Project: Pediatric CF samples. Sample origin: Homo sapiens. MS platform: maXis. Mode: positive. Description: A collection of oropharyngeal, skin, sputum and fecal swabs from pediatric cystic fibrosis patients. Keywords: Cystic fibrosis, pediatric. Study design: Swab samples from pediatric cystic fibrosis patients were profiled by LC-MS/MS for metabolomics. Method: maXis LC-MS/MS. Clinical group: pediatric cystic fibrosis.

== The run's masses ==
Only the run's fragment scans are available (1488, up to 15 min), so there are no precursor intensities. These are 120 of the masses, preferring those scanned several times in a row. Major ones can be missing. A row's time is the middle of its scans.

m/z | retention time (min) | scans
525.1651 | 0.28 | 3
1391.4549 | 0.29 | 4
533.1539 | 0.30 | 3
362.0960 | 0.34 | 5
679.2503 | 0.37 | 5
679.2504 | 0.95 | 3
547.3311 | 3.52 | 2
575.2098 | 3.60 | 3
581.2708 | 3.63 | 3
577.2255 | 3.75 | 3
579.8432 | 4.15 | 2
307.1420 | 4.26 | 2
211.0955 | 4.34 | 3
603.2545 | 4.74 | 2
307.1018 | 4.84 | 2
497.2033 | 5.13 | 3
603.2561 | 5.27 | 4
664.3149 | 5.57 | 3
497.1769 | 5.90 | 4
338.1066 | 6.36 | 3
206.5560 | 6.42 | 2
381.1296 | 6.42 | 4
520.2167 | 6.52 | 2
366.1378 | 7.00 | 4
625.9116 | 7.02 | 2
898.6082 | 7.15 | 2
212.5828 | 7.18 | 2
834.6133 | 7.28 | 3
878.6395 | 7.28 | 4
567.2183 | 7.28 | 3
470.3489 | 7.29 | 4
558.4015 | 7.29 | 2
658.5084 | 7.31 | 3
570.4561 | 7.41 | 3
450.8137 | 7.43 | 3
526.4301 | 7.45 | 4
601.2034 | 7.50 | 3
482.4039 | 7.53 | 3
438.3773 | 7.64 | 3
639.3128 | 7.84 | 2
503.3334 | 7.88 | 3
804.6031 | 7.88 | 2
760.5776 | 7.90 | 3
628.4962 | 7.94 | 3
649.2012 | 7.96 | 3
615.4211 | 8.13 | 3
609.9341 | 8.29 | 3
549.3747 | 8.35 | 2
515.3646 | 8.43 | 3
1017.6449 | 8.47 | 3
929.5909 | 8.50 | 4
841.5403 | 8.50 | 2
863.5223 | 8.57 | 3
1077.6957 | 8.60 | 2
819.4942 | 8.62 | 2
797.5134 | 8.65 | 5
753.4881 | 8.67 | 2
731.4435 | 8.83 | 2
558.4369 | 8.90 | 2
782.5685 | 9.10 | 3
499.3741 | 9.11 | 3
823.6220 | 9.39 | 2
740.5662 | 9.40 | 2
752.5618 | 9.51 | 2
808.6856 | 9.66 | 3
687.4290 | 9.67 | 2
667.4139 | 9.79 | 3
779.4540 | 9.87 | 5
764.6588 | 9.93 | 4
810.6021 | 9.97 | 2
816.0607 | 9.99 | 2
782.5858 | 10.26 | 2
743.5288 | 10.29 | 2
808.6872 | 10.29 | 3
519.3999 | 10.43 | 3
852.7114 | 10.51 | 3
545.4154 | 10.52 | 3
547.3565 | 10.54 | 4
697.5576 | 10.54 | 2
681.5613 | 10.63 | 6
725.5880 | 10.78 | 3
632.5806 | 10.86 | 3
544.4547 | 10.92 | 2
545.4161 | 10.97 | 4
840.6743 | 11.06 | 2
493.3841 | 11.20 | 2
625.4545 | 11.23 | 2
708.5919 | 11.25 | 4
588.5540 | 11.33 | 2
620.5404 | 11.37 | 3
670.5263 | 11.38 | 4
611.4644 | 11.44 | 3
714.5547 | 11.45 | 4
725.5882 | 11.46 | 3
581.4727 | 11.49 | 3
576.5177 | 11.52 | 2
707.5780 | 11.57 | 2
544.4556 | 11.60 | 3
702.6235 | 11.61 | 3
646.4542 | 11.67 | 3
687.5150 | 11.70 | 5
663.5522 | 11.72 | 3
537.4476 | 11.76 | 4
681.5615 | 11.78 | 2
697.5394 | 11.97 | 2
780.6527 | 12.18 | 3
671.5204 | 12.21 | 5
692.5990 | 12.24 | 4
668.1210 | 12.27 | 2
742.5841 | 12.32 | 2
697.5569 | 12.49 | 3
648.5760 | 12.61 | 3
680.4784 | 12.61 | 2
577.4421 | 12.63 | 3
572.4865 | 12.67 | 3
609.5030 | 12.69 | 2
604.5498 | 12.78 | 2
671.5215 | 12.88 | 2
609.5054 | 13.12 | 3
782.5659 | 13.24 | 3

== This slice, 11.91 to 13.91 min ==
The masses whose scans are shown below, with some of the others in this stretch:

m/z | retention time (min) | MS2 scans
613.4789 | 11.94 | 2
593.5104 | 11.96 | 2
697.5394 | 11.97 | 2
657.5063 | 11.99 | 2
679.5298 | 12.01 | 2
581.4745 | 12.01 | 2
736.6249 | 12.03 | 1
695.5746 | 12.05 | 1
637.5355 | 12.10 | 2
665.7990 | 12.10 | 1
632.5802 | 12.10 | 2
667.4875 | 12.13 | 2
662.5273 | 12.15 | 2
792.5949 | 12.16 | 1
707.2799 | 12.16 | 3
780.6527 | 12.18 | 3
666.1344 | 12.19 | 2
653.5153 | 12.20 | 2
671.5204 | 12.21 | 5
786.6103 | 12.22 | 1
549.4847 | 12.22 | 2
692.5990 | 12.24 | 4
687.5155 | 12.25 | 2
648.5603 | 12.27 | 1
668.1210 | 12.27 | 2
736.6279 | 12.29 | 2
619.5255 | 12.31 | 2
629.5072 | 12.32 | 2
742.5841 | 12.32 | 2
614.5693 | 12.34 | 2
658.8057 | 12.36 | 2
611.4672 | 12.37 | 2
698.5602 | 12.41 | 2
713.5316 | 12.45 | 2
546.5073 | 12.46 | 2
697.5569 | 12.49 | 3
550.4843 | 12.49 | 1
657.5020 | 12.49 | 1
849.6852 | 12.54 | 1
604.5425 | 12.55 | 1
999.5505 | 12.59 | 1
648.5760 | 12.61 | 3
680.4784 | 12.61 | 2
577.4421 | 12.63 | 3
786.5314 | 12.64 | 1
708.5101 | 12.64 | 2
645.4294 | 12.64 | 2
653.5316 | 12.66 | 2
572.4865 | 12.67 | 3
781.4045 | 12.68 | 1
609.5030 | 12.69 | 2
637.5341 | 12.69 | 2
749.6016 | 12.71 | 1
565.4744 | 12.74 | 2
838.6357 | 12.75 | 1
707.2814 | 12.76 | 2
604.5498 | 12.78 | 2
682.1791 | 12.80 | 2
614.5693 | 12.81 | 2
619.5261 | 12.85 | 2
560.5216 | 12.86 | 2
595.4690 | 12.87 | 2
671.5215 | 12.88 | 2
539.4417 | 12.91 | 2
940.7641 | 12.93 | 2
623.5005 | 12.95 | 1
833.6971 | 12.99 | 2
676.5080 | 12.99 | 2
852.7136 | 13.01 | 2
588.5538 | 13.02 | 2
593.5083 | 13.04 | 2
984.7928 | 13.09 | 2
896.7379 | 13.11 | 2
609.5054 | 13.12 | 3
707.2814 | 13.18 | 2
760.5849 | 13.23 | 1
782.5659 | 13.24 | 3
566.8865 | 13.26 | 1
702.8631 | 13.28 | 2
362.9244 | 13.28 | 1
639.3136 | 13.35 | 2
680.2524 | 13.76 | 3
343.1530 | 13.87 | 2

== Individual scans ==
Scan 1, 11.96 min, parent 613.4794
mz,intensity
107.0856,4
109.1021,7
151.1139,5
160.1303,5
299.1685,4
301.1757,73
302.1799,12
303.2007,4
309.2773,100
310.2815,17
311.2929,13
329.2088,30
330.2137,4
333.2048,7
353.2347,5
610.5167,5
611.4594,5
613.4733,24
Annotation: Tentative composition C39H65O5+. A better scan would help confirm this. Confidence 0.82.
Assigned peaks: 107.0856 C8H11+; 309.2773 C20H37O2+; 311.2929 C20H39O2+; 329.2088 C21H29O3+; 333.2048 C20H29O4+

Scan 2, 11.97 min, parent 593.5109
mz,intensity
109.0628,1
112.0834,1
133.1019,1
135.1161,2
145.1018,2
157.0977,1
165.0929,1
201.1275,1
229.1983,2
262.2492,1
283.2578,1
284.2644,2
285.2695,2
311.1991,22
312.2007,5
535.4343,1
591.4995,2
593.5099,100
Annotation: Tentative composition C37H69O5+. A better scan would help confirm this.

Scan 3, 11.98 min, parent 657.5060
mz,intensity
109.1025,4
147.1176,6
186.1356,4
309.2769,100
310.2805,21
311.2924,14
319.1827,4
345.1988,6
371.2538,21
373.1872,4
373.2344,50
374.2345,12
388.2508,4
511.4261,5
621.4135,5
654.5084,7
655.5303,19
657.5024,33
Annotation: Tentative composition C41H69O6+. Confidence 0.57.
Assigned peaks: 309.2769 C20H37O2+; 311.2924 C20H39O2+; 373.2344 C23H33O4+; 511.4261 C38H55+; 657.5024 C41H69O6+ precursor

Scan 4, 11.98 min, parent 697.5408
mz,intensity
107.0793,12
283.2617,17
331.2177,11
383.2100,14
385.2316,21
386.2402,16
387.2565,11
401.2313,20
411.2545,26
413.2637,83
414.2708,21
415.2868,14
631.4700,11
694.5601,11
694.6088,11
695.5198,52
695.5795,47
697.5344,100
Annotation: Tentative composition C44H73O6+. A better scan would help confirm this.

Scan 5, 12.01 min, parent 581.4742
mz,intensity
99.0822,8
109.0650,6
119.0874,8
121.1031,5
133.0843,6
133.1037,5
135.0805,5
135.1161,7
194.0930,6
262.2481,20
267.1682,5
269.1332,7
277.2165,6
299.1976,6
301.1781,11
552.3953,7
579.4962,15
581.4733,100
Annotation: Tentative composition C33H66NaO6+. This ion alone may not settle the call.

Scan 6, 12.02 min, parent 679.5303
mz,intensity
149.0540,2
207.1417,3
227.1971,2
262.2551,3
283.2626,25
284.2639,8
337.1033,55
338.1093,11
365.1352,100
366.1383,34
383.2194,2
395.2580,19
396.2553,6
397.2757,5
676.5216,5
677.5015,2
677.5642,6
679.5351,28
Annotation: Tentative composition C44H71O5+. This ion alone may not settle the call.

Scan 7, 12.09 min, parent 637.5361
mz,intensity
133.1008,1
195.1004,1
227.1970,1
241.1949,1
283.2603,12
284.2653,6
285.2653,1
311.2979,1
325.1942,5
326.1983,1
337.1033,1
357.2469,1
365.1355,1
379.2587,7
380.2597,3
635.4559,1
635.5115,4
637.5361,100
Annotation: Tentative composition C39H73O6+. A better scan would help confirm this.

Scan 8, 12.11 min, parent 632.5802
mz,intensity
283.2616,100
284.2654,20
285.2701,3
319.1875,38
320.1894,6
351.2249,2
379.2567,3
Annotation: [M+NH4]+ of C37H74O6; a weak lead is CCCCCCCCCCCCCCCC(=O)OCCOCCOCCOCCOCCCCCCCCCCCCC or something close to it. Confidence 0.52. Class: Fatty Acyls.
Ranked candidates for C37H74O6 [M+NH4]+: CCCCCCCCCCCCCCCC(=O)OCCOCCOCCOCCOCCCCCCCCCCCCC (0.39); other (0.61)
Assigned peaks: 283.2616 C18H35O2+

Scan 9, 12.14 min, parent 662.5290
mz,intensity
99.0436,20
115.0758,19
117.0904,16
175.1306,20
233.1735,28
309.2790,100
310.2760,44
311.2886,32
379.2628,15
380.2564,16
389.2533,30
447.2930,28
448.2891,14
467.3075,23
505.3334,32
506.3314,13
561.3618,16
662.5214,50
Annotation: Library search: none. Formula: undetermined. Low-mass fragments fit 115.0758 C6H11O2+.

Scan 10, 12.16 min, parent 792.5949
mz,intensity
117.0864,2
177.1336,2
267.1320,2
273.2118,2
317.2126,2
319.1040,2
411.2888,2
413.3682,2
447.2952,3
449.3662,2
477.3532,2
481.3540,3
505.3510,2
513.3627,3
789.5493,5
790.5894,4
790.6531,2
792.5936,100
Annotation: Ion formula C44H83NNaO9+; adduct and structure open. This ion alone may not settle the call.

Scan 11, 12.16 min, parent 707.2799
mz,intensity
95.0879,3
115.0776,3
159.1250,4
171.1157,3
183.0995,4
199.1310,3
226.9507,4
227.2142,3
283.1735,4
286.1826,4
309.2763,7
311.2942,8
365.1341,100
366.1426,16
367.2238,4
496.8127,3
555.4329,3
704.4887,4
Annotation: Tentative composition C40H44NaO10+. Confidence 0.57.
Assigned peaks: 183.0995 C8H16NaO3+; 365.1341 C20H22NaO5+; 366.1426 C20H23NaO5+•

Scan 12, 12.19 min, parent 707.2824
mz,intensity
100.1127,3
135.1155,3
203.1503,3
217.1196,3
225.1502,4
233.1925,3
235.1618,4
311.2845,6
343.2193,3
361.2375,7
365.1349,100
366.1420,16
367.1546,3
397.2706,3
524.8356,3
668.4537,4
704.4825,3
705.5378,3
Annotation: Tentative composition C40H44NaO10+. A better scan would help confirm this. Confidence 0.70.
Assigned peaks: 361.2375 C22H33O4+; 365.1349 C20H22NaO5+; 366.1420 C20H23NaO5+•

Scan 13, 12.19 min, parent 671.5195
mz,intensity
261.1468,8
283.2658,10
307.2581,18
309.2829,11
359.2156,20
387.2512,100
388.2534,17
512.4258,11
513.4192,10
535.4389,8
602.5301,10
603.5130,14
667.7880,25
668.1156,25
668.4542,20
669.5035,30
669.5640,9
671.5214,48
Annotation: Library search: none. Formula: undetermined.

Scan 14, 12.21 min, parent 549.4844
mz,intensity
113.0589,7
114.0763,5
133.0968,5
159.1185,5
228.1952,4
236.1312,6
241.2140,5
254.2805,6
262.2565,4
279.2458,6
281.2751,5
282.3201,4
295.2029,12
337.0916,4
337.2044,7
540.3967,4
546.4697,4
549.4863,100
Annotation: Tentative composition C33H66NaO4+. This ion alone may not settle the call.

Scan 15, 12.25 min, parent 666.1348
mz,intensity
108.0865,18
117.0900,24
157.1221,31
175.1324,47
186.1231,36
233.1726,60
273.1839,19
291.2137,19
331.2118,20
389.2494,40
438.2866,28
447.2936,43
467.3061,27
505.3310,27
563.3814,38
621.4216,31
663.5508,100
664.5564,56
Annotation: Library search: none. Formula: undetermined. Low-mass fragments fit 157.1221 C9H17O2+.

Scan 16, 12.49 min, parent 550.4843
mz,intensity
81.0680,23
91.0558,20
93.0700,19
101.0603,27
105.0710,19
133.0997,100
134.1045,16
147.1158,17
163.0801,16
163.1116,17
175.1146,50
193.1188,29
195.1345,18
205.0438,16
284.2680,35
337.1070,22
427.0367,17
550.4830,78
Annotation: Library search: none. Formula: undetermined. Low-mass fragments fit 163.1116 C11H15O+, 147.1158 C11H15+, 93.0700 C7H9+.

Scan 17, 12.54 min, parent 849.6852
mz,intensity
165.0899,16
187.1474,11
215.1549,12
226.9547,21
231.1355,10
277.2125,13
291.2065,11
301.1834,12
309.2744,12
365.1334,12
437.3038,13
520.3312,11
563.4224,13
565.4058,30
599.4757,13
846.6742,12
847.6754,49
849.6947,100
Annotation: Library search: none. Formula: undetermined.

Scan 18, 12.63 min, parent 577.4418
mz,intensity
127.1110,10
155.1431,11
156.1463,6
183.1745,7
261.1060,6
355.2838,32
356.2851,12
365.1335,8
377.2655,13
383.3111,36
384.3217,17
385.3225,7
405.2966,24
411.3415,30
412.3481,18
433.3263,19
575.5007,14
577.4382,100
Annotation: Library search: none. Formula: undetermined. Low-mass fragments fit 155.1431 C10H19O+.

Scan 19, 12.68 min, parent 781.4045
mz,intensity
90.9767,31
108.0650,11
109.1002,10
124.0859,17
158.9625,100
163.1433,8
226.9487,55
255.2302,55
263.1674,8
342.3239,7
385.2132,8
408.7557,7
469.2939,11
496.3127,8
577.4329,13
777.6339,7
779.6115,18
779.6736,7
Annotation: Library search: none. Formula: undetermined. Low-mass fragments fit 163.1433 C7H19N2O2+, 124.0859 C6H10N3+, 109.1002 C8H13+, 108.0650 C3H10NO3+.

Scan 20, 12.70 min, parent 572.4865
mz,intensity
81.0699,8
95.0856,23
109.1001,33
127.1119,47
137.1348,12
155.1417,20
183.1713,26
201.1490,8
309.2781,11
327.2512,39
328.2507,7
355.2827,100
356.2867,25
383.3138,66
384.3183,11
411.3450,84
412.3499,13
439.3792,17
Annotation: triacylglycerol; TG 30:0; C33H62O6; [M+NH4]+.
Assigned peaks: 81.0699 C6H9+; 95.0856 C7H11+; 109.1001 C8H13+; 127.1119 C8H15O+; 155.1417 C10H19O+; 309.2781 C20H37O2+; 327.2512 C19H35O4+; 355.2827 C21H39O4+; 383.3138 C23H43O4+; 411.3450 C25H47O4+

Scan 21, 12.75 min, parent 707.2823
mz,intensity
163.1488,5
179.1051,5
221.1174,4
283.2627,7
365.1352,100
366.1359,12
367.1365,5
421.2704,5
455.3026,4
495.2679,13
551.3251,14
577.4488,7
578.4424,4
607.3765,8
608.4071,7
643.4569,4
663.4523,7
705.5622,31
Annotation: Tentative composition C40H44NaO10+. A better scan would help confirm this. Confidence 0.78.
Assigned peaks: 365.1352 C20H22NaO5+

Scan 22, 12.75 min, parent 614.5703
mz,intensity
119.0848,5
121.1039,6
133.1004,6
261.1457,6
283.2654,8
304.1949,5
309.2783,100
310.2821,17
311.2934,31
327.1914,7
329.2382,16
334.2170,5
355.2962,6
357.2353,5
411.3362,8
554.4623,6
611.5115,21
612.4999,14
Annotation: Tentative composition C37H76NO5+. Confidence 0.82.
Assigned peaks: 119.0848 C9H11+; 133.1004 C10H13+; 309.2783 C20H37O2+; 311.2934 C20H39O2+

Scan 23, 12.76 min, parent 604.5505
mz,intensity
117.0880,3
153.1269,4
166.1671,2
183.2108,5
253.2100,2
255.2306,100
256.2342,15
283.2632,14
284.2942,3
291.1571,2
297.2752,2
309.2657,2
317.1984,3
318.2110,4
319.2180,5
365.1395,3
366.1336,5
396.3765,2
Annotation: Tentative composition C35H74NO6+. Confidence 0.66.
Ranked candidates for C35H70O6 [M+NH4]+: CCCCCCCCCCCCCOCCOCCOCCOCCOC(=O)CCCCCCCCCCCCC (in silico) (0.17); other (0.83)
Assigned peaks: 153.1269 C10H17O+; 183.2108 C13H27+; 255.2306 C16H31O2+; 283.2632 C18H35O2+

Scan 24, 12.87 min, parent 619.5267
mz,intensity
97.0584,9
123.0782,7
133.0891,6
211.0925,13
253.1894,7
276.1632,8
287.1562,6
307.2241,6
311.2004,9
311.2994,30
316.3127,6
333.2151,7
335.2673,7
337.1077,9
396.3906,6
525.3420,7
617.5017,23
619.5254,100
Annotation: Tentative composition C39H71O5+.

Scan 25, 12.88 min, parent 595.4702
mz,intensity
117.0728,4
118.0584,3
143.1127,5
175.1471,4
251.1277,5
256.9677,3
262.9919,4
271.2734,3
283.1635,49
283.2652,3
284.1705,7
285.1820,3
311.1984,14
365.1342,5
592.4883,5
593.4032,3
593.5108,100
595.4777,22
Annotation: Tentative composition C39H63O4+. A better scan would help confirm this. Some main peaks are unassigned, so the spectrum may be mixed.

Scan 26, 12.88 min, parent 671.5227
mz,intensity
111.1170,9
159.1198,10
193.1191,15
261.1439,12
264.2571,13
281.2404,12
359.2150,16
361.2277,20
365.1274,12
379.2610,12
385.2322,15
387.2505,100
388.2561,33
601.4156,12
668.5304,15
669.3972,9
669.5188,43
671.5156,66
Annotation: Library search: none. Formula: undetermined. Low-mass fragments fit 111.1170 C8H15+.

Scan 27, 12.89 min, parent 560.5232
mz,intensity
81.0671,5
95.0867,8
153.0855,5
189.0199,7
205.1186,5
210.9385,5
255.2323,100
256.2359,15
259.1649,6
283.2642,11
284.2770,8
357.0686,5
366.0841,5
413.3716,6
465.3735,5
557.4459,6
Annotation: Likely formula C33H66O5 ([M+NH4]+, ion C33H70NO5+). A better scan would help confirm this. Confidence 0.86.
Assigned peaks: 255.2323 C16H31O2+

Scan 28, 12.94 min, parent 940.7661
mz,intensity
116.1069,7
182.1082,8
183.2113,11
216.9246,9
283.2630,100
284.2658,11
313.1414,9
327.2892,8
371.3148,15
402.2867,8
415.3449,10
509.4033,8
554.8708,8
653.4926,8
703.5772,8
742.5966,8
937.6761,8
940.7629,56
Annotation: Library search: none. Formula: undetermined. Low-mass fragments fit 116.1069 C6H14NO+.

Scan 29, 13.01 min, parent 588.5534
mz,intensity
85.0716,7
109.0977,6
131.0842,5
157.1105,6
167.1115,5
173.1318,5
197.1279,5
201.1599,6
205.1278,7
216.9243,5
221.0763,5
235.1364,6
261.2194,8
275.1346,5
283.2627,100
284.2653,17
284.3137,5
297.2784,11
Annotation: Likely formula C35H70O5 ([M+NH4]+, ion C35H74NO5+). A better scan would help confirm this. Confidence 0.83.
Ranked candidates for C35H70O5 [M+NH4]+: 2-[2-(2-tridecoxyethoxy)ethoxy]ethyl hexadecanoate, CCCCCCCCCCCCCCCC(=O)OCCOCCOCCOCCCCCCCCCCCCC (0.42); other (0.58)
Assigned peaks: 131.0842 C10H11+; 173.1318 C13H17+; 261.2194 C18H29O+; 283.2627 C18H35O2+; 297.2784 C19H37O2+

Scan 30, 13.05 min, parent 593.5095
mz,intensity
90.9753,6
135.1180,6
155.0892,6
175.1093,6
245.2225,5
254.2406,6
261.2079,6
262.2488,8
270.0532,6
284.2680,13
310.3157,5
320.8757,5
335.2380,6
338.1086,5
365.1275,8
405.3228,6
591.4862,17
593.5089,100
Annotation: Appears at about the same time as scan 29, and together they fit one molecule, C35H70O5, as [M+NH4]+ there and [M+Na]+ here. The ion is then C35H70NaO5+.

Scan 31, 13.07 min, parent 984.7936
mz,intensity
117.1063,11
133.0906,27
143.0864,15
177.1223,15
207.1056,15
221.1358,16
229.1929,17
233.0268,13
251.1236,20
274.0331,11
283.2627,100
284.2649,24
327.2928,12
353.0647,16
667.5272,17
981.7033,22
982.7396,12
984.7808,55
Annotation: Tentative composition C64H106NO6+. A better scan would help confirm this.

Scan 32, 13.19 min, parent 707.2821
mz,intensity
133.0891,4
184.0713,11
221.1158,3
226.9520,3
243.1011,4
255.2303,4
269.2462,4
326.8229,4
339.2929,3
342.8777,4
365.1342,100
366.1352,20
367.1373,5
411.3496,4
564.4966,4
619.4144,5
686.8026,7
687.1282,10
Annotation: Tentative composition C40H44NaO10+. A better scan would help confirm this. Confidence 0.71.
Assigned peaks: 365.1342 C20H22NaO5+

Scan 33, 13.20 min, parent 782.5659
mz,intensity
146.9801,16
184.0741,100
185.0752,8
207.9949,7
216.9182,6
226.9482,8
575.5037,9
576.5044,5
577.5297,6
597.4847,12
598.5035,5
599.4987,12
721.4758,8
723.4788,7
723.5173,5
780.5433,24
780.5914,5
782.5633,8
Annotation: Ion formula C42H82NNaO8P+; adduct and structure open. This ion alone may not settle the call.

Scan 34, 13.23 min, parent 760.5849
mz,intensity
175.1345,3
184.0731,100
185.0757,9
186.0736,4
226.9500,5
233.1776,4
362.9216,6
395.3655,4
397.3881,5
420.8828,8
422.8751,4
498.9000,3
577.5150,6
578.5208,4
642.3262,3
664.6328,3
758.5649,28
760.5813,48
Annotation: PC 34:1, C42H82NO8P, [M+H]+; phosphatidylcholine by its class-specific fragments.
Assigned peaks: 184.0731 C5H15NO4P+; 577.5150 C37H69O4+; 760.5813 C42H83NO8P+ precursor

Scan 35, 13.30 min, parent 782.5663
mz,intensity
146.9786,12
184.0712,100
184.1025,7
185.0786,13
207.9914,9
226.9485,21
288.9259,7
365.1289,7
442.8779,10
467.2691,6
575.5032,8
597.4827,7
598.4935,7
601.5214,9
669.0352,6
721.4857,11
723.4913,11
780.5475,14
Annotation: Appears at about the same time as scan 34, and together they fit one molecule, C42H82NO8P, as [M+H]+ there and [M+Na]+ here. That would make the ion C42H82NNaO8P+.

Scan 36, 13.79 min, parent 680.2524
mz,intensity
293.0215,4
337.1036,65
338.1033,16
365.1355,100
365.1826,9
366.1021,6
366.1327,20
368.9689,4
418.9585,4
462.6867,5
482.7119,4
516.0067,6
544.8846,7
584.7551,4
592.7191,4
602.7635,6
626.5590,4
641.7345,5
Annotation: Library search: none. Ranked ion formulas (unconfirmed): C30H43NNaO15+ 0.10.

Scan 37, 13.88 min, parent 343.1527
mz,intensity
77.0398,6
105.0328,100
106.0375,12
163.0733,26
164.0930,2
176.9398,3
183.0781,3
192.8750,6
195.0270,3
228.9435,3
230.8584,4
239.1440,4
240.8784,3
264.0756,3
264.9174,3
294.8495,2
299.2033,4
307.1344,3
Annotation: Tentatively Di(propylene glycol) dibenzoate, CC(COCC(C)OC(=O)c1ccccc1)OC(=O)c1ccccc1 (C20H22O5, [M+H]+). Confidence 0.57. Class: Benzene and substituted derivatives. A better scan would help confirm this.
Ranked candidates for C20H22O5 [M+H]+: Di(propylene glycol) dibenzoate, CC(COCC(C)OC(=O)c1ccccc1)OC(=O)c1ccccc1 (0.57); 2-(2-benzoyloxypropoxy)propyl benzoate, CC(COC(=O)c1ccccc1)OCC(C)OC(=O)c1ccccc1 (0.13); 3-(3-benzoyloxypropoxy)propyl benzoate, O=C(OCCCOCCCOC(=O)c1ccccc1)c1ccccc1 (0.10); 2-(1-benzoyloxypropan-2-yloxy)propyl benzoate, CC(COC(=O)c1ccccc1)OC(C)COC(=O)c1ccccc1 (0.05); other (0.15)
Assigned peaks: 105.0328 C7H5O+

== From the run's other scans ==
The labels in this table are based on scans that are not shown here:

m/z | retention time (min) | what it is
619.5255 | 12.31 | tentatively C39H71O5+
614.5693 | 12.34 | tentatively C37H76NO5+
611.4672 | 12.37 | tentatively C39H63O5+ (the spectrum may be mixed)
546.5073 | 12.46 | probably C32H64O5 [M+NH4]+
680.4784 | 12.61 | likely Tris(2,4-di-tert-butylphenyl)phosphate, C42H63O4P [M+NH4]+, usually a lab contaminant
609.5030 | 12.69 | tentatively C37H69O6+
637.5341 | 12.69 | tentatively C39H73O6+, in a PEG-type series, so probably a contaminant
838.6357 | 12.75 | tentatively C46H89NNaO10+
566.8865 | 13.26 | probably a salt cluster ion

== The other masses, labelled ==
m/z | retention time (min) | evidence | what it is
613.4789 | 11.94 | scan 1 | tentatively C39H65O5+
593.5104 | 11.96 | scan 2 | tentatively C37H69O5+
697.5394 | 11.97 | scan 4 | tentatively C44H73O6+
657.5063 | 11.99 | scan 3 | tentatively C41H69O6+
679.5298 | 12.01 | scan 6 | tentatively C44H71O5+
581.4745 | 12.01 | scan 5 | tentatively C33H66NaO6+
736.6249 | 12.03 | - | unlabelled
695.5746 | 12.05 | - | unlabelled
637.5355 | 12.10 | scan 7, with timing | tentatively C39H73O6+, though it may just be [M+Na]+ of the molecule that gives 632.5802 (C37H74O6), usually a lab contaminant
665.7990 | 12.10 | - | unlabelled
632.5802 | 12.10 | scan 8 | tentatively CCCCCCCCCCCCCCCC(=O)OCCOCCOCCOCCOCCCCCCCCCCCCC or an isomer, C37H74O6 [M+NH4]+, usually a lab contaminant
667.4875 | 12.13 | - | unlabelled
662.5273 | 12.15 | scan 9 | unlabelled
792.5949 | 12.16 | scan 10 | probably C44H83NNaO9+
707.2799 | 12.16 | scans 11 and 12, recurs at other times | tentatively C40H44NaO10+ (perhaps background, or a peak's tail)
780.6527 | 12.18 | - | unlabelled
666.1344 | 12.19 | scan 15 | unlabelled
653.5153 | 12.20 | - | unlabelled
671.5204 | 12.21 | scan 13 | unlabelled
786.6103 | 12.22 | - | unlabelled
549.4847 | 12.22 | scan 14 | tentatively C33H66NaO4+, in a PEG-type series, so probably a contaminant
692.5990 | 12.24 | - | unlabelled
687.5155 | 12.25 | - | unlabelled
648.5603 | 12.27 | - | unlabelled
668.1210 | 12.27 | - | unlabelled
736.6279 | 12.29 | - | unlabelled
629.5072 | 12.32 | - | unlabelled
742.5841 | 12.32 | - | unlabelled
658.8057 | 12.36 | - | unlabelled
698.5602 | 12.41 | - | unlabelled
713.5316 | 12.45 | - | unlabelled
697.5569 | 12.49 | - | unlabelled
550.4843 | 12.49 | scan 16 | unlabelled
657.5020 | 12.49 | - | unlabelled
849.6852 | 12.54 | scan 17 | unlabelled
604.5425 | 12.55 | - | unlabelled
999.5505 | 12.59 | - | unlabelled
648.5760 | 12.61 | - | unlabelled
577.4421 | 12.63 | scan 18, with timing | probably [M+Na]+ of the molecule that gives 572.4865 (TG 30:0)
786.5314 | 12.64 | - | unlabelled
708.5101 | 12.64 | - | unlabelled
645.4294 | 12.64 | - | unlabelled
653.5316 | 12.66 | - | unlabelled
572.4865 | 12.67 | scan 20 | TG 30:0, C33H62O6 [M+NH4]+
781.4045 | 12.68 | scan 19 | unlabelled
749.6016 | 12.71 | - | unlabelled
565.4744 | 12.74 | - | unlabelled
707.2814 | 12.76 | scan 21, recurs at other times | tentatively C40H44NaO10+ (perhaps background, or a peak's tail)
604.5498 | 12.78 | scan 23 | tentatively C35H74NO6+
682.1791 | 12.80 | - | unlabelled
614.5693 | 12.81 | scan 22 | tentatively C37H76NO5+
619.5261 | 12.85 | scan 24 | tentatively C39H71O5+
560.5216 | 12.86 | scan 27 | probably C33H66O5 [M+NH4]+
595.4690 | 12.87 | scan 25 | tentatively C39H63O4+ (the spectrum may be mixed)
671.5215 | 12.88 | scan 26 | unlabelled
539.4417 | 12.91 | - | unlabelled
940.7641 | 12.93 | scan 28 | unlabelled
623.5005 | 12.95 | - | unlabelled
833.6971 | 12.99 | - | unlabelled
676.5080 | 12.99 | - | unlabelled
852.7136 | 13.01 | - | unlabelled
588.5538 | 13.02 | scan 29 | probably C35H70O5 [M+NH4]+
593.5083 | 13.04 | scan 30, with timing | probably [M+Na]+ of the molecule that gives 588.5538 (C35H70O5)
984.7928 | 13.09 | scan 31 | tentatively C64H106NO6+
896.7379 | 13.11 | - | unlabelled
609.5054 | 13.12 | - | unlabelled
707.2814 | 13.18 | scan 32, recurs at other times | tentatively C40H44NaO10+ (perhaps background, or a peak's tail)
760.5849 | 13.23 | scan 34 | PC 34:1, C42H82NO8P [M+H]+
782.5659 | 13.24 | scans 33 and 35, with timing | probably [M+Na]+ of the molecule that gives 760.5849 (PC 34:1)
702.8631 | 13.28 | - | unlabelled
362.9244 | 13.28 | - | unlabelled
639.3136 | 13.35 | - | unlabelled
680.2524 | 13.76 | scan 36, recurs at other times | unlabelled (perhaps background, or a peak's tail)
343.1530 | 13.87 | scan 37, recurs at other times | tentatively Di(propylene glycol) dibenzoate, C20H22O5 [M+H]+, usually a lab contaminant (perhaps background, or a peak's tail)

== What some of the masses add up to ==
- At 12.67 min, 2 masses probably come from one molecule, TG 30:0 (C33H62O6): 572.4865 [M+NH4]+ and 577.4421 [M+Na]+.
- At 13.02 min, 2 masses probably come from one molecule, C35H70O5: 588.5538 [M+NH4]+ and 593.5083 [M+Na]+.
- At 13.23 min, 2 masses probably come from one molecule, PC 34:1 (C42H82NO8P): 760.5849 [M+H]+ and 782.5659 [M+Na]+.